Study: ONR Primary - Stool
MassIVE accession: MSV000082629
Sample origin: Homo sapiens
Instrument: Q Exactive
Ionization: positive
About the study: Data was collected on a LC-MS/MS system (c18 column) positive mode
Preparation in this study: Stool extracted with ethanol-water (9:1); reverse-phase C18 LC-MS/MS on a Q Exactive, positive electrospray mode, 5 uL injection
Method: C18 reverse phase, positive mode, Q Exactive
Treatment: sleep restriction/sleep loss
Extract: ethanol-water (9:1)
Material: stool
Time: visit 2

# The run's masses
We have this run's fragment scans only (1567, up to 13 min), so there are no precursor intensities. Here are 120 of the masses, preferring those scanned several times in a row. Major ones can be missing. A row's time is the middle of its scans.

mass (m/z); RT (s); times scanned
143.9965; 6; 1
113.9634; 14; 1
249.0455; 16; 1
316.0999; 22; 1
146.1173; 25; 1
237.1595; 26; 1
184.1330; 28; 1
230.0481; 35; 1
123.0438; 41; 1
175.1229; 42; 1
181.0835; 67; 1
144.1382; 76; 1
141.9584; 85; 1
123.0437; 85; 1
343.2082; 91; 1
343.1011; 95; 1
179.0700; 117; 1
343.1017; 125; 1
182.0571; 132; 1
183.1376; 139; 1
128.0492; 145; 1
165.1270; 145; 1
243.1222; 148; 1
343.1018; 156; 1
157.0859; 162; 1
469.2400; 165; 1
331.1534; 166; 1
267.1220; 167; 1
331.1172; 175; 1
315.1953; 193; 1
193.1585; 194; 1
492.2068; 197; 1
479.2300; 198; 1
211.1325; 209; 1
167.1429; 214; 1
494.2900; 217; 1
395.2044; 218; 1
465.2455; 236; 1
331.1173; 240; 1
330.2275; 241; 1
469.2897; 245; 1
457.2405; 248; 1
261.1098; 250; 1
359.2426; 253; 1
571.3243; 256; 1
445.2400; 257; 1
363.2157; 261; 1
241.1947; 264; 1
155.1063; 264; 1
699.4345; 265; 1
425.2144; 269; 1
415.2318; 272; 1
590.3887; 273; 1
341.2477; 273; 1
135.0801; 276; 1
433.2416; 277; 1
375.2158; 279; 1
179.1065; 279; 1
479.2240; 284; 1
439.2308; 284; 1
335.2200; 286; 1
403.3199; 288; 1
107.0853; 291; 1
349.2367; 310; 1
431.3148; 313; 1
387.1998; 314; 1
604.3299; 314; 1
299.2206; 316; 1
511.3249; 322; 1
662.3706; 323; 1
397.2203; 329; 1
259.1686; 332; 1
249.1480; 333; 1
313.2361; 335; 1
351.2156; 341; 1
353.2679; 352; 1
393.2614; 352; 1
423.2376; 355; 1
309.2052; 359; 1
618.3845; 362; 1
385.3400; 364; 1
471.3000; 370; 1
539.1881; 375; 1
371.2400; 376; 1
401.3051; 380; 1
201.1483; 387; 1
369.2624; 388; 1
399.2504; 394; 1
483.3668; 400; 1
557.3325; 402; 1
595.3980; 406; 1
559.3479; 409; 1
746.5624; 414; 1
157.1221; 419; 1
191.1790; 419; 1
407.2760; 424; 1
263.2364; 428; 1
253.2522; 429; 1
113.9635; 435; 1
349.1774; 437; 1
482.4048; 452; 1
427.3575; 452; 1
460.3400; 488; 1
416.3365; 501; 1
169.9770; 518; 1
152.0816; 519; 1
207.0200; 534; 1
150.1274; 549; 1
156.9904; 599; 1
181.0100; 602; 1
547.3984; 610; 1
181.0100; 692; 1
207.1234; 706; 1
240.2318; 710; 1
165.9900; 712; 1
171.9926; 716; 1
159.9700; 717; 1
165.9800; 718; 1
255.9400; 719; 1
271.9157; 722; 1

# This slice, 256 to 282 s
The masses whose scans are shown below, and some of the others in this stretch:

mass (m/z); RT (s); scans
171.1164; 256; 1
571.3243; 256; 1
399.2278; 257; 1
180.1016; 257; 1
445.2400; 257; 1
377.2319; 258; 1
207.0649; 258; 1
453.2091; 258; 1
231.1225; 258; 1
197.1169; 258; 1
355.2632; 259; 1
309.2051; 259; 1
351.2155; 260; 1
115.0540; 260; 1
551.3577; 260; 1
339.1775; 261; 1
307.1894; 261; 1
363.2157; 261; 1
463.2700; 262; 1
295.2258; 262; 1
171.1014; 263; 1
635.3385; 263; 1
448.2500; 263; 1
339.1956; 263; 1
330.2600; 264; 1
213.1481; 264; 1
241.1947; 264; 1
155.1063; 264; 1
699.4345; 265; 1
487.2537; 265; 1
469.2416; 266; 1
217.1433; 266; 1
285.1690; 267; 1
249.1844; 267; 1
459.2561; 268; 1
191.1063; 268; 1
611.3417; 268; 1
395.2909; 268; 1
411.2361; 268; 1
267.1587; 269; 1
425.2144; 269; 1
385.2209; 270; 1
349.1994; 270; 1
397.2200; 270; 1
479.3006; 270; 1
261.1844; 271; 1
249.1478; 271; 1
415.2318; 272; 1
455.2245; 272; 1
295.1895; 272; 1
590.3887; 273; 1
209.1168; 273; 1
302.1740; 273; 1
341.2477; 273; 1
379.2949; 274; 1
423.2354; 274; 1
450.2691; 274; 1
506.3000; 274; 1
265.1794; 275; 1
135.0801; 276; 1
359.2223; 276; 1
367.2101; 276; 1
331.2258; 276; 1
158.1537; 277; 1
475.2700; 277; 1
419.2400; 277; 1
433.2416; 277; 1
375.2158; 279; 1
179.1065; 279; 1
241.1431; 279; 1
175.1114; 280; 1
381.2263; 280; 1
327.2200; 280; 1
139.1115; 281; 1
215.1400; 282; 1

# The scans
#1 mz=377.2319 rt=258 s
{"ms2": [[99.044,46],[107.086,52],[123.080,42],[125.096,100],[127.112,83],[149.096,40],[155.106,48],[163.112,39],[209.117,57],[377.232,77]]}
Best ion formula, uncertain: C22H33O5+. (p = 0.84).
Annotated peaks: 377.232 C22H33O5+ precursor; 209.117 C12H17O3+; 163.112 C11H15O+; 155.106 C9H15O2+; 149.096 C10H13O+; 127.112 C8H15O+; 125.096 C8H13O+; 123.080 C8H11O+; 107.086 C8H11+; 99.044 C5H7O2+

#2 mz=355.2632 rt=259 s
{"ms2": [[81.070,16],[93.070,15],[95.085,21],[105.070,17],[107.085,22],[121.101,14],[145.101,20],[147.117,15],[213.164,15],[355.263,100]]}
Ion formula C24H35O2+; adduct and structure open. (p = 1.00).
Structure candidates for C24H38O4 [M+H-2H2O]+, most likely first: Apocholic acid, CC(CCC(=O)O)C1CCC2=C3CCC4CC(O)CCC4(C)C3CC(O)C21C: 0.16; CC(CCC(=O)O)C1CCC2C3C(O)CC4CCC=CC4(C)C3CC(O)C12C: 0.11; none of these: 0.73
Annotated peaks: 355.263 C24H35O2+ precursor; 213.164 C16H21+; 147.117 C11H15+; 145.101 C11H13+; 121.101 C9H13+; 107.085 C8H11+; 105.070 C8H9+; 95.085 C7H11+; 93.070 C7H9+; 81.070 C6H9+

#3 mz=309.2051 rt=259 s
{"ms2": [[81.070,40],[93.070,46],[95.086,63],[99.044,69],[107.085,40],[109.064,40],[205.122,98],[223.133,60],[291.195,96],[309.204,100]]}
Ion formula C18H29O4+; adduct and structure open. (p = 0.99).
Annotated peaks: 309.204 C18H29O4+ precursor; 291.195 C18H27O3+ (H2O lost); 223.133 C13H19O3+ (C5H10O lost); 205.122 C13H17O2+; 109.064 C7H9O+; 107.085 C8H11+; 99.044 C5H7O2+; 95.086 C7H11+; 93.070 C7H9+; 81.070 C6H9+

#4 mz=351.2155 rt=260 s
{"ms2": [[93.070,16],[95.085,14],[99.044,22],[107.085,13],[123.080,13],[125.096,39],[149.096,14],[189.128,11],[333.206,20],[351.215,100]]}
Ion formula C20H31O5+; adduct and structure open. (p = 0.95).
Annotated peaks: 351.215 C20H31O5+ precursor; 333.206 C20H29O4+ (H2O lost); 189.128 C13H17O+; 149.096 C10H13O+; 125.096 C8H13O+; 123.080 C8H11O+; 107.085 C8H11+; 99.044 C5H7O2+; 95.085 C7H11+; 93.070 C7H9+

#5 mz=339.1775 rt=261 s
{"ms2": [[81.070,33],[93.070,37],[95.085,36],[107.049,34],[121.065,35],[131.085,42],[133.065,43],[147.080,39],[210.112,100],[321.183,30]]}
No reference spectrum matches. No confident formula. Low-mass fragments fit 147.080 C10H11O+, 131.085 C10H11+, 121.065 C8H9O+, 107.049 C7H7O+, 95.085 C7H11+, 93.070 C7H9+, 81.070 C6H9+.

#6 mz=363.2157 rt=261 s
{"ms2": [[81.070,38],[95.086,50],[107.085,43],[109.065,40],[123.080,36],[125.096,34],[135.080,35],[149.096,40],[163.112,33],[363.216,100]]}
Best ion formula, uncertain: C21H31O5+. (p = 0.74).
Annotated peaks: 363.216 C21H31O5+ precursor; 163.112 C11H15O+; 149.096 C10H13O+; 135.080 C9H11O+; 125.096 C8H13O+; 123.080 C8H11O+; 109.065 C7H9O+; 107.085 C8H11+; 95.086 C7H11+; 81.070 C6H9+

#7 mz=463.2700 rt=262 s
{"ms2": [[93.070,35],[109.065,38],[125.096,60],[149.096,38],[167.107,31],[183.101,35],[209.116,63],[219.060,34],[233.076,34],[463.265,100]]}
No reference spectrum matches. No confident formula. Low-mass fragments fit 167.107 C10H15O2+, 149.096 C10H13O+, 125.096 C8H13O+, 109.065 C7H9O+, 93.070 C7H9+.

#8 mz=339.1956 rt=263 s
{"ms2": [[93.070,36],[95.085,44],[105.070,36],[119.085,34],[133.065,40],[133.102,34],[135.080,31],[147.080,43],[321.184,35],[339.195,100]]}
Best ion formula, uncertain: C22H27O3+. (p = 0.66).
Annotated peaks: 339.195 C22H27O3+ precursor; 321.184 C22H25O2+ (H2O lost); 147.080 C10H11O+; 135.080 C9H11O+; 133.102 C10H13+; 133.065 C9H9O+; 119.085 C9H11+; 105.070 C8H9+; 95.085 C7H11+; 93.070 C7H9+

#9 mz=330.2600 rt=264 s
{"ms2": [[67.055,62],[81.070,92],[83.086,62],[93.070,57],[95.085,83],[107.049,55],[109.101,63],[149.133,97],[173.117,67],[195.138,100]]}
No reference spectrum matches. No confident formula. Low-mass fragments fit 109.101 C8H13+, 107.049 C7H7O+, 95.085 C7H11+, 93.070 C7H9+, 83.086 C6H11+, 81.070 C6H9+, 67.055 C5H7+.

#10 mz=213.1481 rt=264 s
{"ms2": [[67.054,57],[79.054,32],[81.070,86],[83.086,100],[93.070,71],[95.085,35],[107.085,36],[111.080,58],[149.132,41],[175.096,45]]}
Ion formula C12H21O3+; adduct and structure open. (p = 1.00).
Annotated peaks: 149.132 C11H17+ (CH2O2 + H2O lost); 111.080 C7H11O+; 107.085 C8H11+; 95.085 C7H11+; 93.070 C7H9+; 83.086 C6H11+; 81.070 C6H9+; 79.054 C6H7+; 67.054 C5H7+

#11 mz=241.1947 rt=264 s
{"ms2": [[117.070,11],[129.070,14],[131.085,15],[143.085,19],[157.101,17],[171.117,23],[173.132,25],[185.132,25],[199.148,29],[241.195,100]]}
Ion formula C18H25+; adduct and structure open. (p = 0.99).
Annotated peaks: 241.195 C18H25+ precursor; 199.148 C15H19+ (C3H6 lost); 185.132 C14H17+ (C4H8 lost); 173.132 C13H17+ (C5H8 lost); 171.117 C13H15+ (C5H10 lost); 157.101 C12H13+ (C6H12 lost); 143.085 C11H11+ (C7H14 lost); 131.085 C10H11+; 129.070 C10H9+; 117.070 C9H9+

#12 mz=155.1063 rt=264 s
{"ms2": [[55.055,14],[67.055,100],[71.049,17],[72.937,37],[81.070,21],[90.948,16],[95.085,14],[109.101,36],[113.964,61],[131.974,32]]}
Ion formula C9H15O2+; adduct and structure open. (p = 1.00).
Annotated peaks: 109.101 C8H13+ (CH2O2 lost); 95.085 C7H11+ (C2H4O2 lost); 81.070 C6H9+ (C3H6O2 lost); 71.049 C4H7O+ (C5H8O lost); 67.055 C5H7+ (C4H8O2 lost); 55.055 C4H7+

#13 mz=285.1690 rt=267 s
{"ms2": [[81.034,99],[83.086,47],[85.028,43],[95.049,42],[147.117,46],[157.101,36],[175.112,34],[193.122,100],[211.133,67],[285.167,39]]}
Ion formula C15H25O5+; adduct and structure open. (p = 1.00).
Annotated peaks: 285.167 C15H25O5+ precursor; 211.133 C12H19O3+ (C3H6O2 lost); 193.122 C12H17O2+ (C3H8O3 lost); 175.112 C12H15O+; 157.101 C12H13+; 147.117 C11H15+; 95.049 C6H7O+; 85.028 C4H5O2+; 83.086 C6H11+; 81.034 C5H5O+

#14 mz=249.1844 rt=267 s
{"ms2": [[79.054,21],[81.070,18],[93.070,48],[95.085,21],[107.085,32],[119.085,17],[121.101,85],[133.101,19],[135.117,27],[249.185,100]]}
Ion formula C16H25O2+; adduct and structure open. (p = 1.00).
Annotated peaks: 249.185 C16H25O2+ precursor; 135.117 C10H15+; 133.101 C10H13+; 121.101 C9H13+; 119.085 C9H11+; 107.085 C8H11+; 95.085 C7H11+; 93.070 C7H9+; 81.070 C6H9+; 79.054 C6H7+

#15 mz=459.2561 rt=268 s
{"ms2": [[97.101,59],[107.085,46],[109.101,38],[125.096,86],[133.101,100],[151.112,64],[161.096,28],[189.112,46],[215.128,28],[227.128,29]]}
Best ion formula, uncertain: C23H39O9+. (p = 0.83).
Annotated peaks: 227.128 C12H19O4+; 215.128 C11H19O4+; 189.112 C9H17O4+; 161.096 C11H13O+; 151.112 C10H15O+; 133.101 C10H13+; 125.096 C8H13O+; 109.101 C8H13+; 107.085 C8H11+; 97.101 C7H13+

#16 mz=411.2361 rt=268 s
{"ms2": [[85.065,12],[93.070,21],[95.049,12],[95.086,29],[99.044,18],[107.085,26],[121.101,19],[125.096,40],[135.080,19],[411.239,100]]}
Ion formula C22H35O7+; adduct and structure open. This ion alone may not settle the call. (p = 0.91).
Annotated peaks: 411.239 C22H35O7+ precursor; 135.080 C9H11O+; 125.096 C8H13O+; 121.101 C9H13+; 107.085 C8H11+; 99.044 C5H7O2+; 95.086 C7H11+; 95.049 C6H7O+; 93.070 C7H9+; 85.065 C5H9O+

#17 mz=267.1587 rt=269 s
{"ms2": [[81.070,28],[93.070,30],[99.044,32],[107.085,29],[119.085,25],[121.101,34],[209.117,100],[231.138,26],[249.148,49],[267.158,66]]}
Ion formula C15H23O4+; adduct and structure open. (p = 1.00).
Annotated peaks: 267.158 C15H23O4+ precursor; 249.148 C15H21O3+ (H2O lost); 231.138 C15H19O2+ (2 H2O lost); 209.117 C12H17O3+ (C3H6O lost); 121.101 C9H13+; 119.085 C9H11+; 107.085 C8H11+; 99.044 C5H7O2+; 93.070 C7H9+; 81.070 C6H9+

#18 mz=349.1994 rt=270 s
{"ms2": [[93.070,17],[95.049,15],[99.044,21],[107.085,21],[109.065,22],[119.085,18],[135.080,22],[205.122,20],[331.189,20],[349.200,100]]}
Ion formula C20H29O5+; adduct and structure open. (p = 0.99).
Annotated peaks: 349.200 C20H29O5+ precursor; 331.189 C20H27O4+ (H2O lost); 205.122 C13H17O2+; 135.080 C9H11O+; 119.085 C9H11+; 109.065 C7H9O+; 107.085 C8H11+; 99.044 C5H7O2+; 95.049 C6H7O+; 93.070 C7H9+

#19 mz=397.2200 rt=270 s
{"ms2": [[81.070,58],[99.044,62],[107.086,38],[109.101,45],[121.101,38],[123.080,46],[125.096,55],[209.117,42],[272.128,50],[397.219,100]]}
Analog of Sterebin A (CC(=O)C=CC1C(C)(O)C(O)C(O)C2C(C)(C)CCCC21C); mass difference +86.0004, +C3H2O3. Ion C21H33O7+, neutral C21H32O7. The link is tentative.
Annotated peaks: 397.219 C21H33O7+ precursor; 209.117 C12H17O3+; 125.096 C8H13O+; 123.080 C8H11O+; 121.101 C9H13+; 109.101 C8H13+; 107.086 C8H11+; 99.044 C5H7O2+; 81.070 C6H9+

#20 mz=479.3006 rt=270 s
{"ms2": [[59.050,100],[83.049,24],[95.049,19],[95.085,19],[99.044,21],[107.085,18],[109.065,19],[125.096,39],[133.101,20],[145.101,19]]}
Ion formula C27H43O7+; adduct and structure open. (p = 0.93).
Annotated peaks: 145.101 C11H13+; 133.101 C10H13+; 125.096 C8H13O+; 109.065 C7H9O+; 107.085 C8H11+; 99.044 C5H7O2+; 95.085 C7H11+; 95.049 C6H7O+; 83.049 C5H7O+; 59.050 C3H7O+

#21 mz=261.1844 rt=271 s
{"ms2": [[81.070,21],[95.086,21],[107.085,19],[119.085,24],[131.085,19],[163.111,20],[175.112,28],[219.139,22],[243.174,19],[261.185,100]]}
Ion formula C17H25O2+; adduct and structure open. (p = 1.00).
Annotated peaks: 261.185 C17H25O2+ precursor; 243.174 C17H23O+ (H2O lost); 219.139 C14H19O2+ (C3H6 lost); 175.112 C12H15O+ (C5H10O lost); 163.111 C11H15O+ (C6H10O lost); 131.085 C10H11+; 119.085 C9H11+; 107.085 C8H11+; 95.086 C7H11+; 81.070 C6H9+

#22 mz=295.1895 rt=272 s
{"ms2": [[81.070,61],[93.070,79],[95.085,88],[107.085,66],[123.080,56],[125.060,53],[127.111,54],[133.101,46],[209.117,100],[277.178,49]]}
C17H27O4+; most likely C17H26O4 as [M+H]+. No structure assigned. (p = 0.83).
Annotated peaks: 209.117 C12H17O3+ (C5H10O lost); 133.101 C10H13+; 127.111 C8H15O+; 125.060 C7H9O2+; 123.080 C8H11O+; 107.085 C8H11+; 95.085 C7H11+; 93.070 C7H9+; 81.070 C6H9+

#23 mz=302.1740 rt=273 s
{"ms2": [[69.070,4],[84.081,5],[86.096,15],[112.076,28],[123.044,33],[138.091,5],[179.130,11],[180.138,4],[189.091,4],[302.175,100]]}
C18H24NO3+; most likely C18H23NO3 as [M+H]+. No structure assigned. (p = 0.92).
Structure candidates for C18H23NO3 [M+H]+, most likely first: O=C(C=CC=CCCc1ccc(O)c(O)c1)N1CCCCC1 (in silico): 0.19; none of these: 0.81
Annotated peaks: 302.175 C18H24NO3+ precursor; 189.091 C12H13O2+; 180.138 C11H18NO+; 179.130 C11H17NO+•; 138.091 C8H12NO+; 123.044 C7H7O2+; 112.076 C6H10NO+; 86.096 C5H12N+; 84.081 C5H10N+; 69.070 C5H9+

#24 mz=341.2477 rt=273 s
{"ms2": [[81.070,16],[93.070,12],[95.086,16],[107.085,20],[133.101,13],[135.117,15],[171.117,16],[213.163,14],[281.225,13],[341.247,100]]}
Ion formula C23H33O2+; adduct and structure open. (p = 1.00). Likely class: Steroids and steroid derivatives.
Annotated peaks: 341.247 C23H33O2+ precursor; 213.163 C16H21+; 171.117 C13H15+; 135.117 C10H15+; 133.101 C10H13+; 107.085 C8H11+; 95.086 C7H11+; 93.070 C7H9+; 81.070 C6H9+

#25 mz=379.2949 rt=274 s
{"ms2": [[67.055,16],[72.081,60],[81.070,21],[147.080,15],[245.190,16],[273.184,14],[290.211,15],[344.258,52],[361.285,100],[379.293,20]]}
Ion formula C22H39N2O3+; adduct and structure open. (p = 1.00).
Annotated peaks: 379.293 C22H39N2O3+ precursor; 361.285 C22H37N2O2+ (H2O lost); 344.258 C22H34NO2+ (H2O + NH3 lost); 290.211 C18H28NO2+ (C4H11NO lost); 245.190 C17H25O+; 147.080 C10H11O+; 81.070 C6H9+; 72.081 C4H10N+; 67.055 C5H7+

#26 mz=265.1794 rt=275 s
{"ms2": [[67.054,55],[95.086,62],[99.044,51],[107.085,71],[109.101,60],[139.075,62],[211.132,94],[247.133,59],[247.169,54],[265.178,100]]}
Ion formula C16H25O3+; adduct and structure open. (p = 0.98).
Annotated peaks: 265.178 C16H25O3+ precursor; 247.169 C16H23O2+ (H2O lost); 211.132 C12H19O3+ (C4H6 lost); 139.075 C8H11O2+; 109.101 C8H13+; 107.085 C8H11+; 99.044 C5H7O2+; 95.086 C7H11+; 67.054 C5H7+

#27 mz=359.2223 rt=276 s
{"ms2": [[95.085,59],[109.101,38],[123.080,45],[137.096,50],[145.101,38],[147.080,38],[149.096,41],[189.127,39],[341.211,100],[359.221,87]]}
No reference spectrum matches. Candidate ion formulas, none certain: C17H36NaO4S+, score 0.10. Low-mass fragments fit 149.096 C10H13O+, 145.101 C11H13+, 137.096 C9H13O+, 123.080 C8H11O+, 109.101 C8H13+, 95.085 C7H11+.

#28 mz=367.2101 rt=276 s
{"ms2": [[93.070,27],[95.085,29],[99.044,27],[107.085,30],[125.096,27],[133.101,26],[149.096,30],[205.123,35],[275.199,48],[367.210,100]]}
Ion formula C20H31O6+; adduct and structure open. This ion alone may not settle the call. (p = 0.94).
Annotated peaks: 367.210 C20H31O6+ precursor; 205.123 C13H17O2+; 149.096 C10H13O+; 133.101 C10H13+; 125.096 C8H13O+; 107.085 C8H11+; 99.044 C5H7O2+; 95.085 C7H11+; 93.070 C7H9+

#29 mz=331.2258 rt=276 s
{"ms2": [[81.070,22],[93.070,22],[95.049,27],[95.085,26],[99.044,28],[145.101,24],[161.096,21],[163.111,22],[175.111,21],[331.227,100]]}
Ion formula C21H31O3+; adduct and structure open. (p = 1.00).
Annotated peaks: 331.227 C21H31O3+ precursor; 175.111 C12H15O+; 163.111 C11H15O+; 161.096 C11H13O+; 145.101 C11H13+; 99.044 C5H7O2+; 95.085 C7H11+; 95.049 C6H7O+; 93.070 C7H9+; 81.070 C6H9+

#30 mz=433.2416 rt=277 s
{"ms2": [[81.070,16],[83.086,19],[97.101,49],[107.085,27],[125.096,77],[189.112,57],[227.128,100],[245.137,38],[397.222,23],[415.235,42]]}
Best ion formula, uncertain: C21H37O9+.
Annotated peaks: 397.222 C21H33O7+ (2 H2O lost); 227.128 C12H19O4+; 189.112 C9H17O4+; 125.096 C8H13O+; 107.085 C8H11+; 97.101 C7H13+; 83.086 C6H11+; 81.070 C6H9+

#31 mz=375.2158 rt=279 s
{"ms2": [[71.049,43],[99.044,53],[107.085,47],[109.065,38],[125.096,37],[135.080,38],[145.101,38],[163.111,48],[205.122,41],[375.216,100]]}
Ion formula C22H31O5+; adduct and structure open. (p = 1.00).
Annotated peaks: 375.216 C22H31O5+ precursor; 205.122 C13H17O2+; 163.111 C11H15O+; 145.101 C11H13+; 135.080 C9H11O+; 125.096 C8H13O+; 109.065 C7H9O+; 107.085 C8H11+; 99.044 C5H7O2+; 71.049 C4H7O+

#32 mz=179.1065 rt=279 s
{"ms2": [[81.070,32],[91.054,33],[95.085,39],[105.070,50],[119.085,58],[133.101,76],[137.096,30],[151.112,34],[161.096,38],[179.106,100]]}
C11H14O2, [M+H]+: O(C)c1cc(CC=C)c(C)cc1O or an isomer (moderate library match).
Annotated peaks: 179.106 C11H15O2+ precursor; 161.096 C11H13O+ (H2O lost); 151.112 C10H15O+ (CO lost); 137.096 C9H13O+ (C2H2O lost); 133.101 C10H13+ (CH2O2 lost); 119.085 C9H11+ (C2H4O2 lost); 105.070 C8H9+ (C3H6O2 lost); 91.054 C7H7+ (C4H8O2 lost); 81.070 C6H9+ (C5H6O2 lost)

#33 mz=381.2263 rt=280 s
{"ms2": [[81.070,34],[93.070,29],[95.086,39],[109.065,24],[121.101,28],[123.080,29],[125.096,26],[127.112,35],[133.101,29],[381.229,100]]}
Best ion formula, uncertain: C21H33O6+. (p = 0.64).
Annotated peaks: 381.229 C21H33O6+ precursor; 133.101 C10H13+; 127.112 C8H15O+; 125.096 C8H13O+; 123.080 C8H11O+; 121.101 C9H13+; 109.065 C7H9O+; 95.086 C7H11+; 93.070 C7H9+; 81.070 C6H9+

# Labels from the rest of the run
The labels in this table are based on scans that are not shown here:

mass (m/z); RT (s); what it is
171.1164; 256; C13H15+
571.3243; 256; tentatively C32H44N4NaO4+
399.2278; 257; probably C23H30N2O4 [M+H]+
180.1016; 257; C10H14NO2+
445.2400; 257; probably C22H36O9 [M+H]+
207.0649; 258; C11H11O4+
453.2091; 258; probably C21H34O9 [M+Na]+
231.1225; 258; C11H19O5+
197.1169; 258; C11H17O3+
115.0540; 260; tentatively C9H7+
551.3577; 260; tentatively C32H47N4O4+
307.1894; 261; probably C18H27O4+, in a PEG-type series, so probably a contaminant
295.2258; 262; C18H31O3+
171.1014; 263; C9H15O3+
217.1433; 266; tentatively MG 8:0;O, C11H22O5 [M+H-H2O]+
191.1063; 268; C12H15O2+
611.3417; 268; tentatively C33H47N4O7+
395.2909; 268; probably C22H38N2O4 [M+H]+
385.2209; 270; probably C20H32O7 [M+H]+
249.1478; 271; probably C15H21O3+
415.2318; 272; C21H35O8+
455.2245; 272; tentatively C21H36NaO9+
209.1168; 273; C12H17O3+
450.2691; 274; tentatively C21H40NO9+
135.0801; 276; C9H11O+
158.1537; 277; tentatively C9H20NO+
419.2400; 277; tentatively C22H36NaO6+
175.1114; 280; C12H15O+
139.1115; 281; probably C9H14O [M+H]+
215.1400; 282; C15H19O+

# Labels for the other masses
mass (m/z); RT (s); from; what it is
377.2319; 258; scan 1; tentatively C22H33O5+
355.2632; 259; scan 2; C24H35O2+
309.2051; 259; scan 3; C18H29O4+
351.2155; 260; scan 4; C20H31O5+, in a PEG-type series, so probably a contaminant
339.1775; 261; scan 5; not assigned
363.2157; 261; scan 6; tentatively C21H31O5+
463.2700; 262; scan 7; not assigned
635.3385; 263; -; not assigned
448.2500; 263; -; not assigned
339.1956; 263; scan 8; tentatively C22H27O3+
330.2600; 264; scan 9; not assigned
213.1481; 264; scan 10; C12H21O3+
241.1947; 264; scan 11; C18H25+
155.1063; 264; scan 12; C9H15O2+
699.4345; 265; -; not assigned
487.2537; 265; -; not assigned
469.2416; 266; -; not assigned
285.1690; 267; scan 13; C15H25O5+
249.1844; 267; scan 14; C16H25O2+
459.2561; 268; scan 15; tentatively C23H39O9+
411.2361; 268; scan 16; probably C22H35O7+
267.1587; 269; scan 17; C15H23O4+
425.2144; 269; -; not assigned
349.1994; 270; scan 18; C20H29O5+
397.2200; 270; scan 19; C21H33O7+
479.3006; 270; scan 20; C27H43O7+
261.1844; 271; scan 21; C17H25O2+
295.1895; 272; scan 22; probably C17H26O4 [M+H]+
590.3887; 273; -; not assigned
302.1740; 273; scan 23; probably C18H23NO3 [M+H]+
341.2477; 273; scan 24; C23H33O2+
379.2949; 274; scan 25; C22H39N2O3+
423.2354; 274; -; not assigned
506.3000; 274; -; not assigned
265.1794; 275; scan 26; C16H25O3+
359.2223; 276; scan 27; not assigned
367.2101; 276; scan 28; probably C20H31O6+
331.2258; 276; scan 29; C21H31O3+
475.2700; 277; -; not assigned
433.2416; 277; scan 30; tentatively C21H37O9+
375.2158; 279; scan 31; C22H31O5+
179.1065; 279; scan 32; tentatively C=CCc1cc(OC)c(O)cc1C or an isomer, C11H14O2 [M+H]+
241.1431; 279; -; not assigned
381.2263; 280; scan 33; tentatively C21H33O6+
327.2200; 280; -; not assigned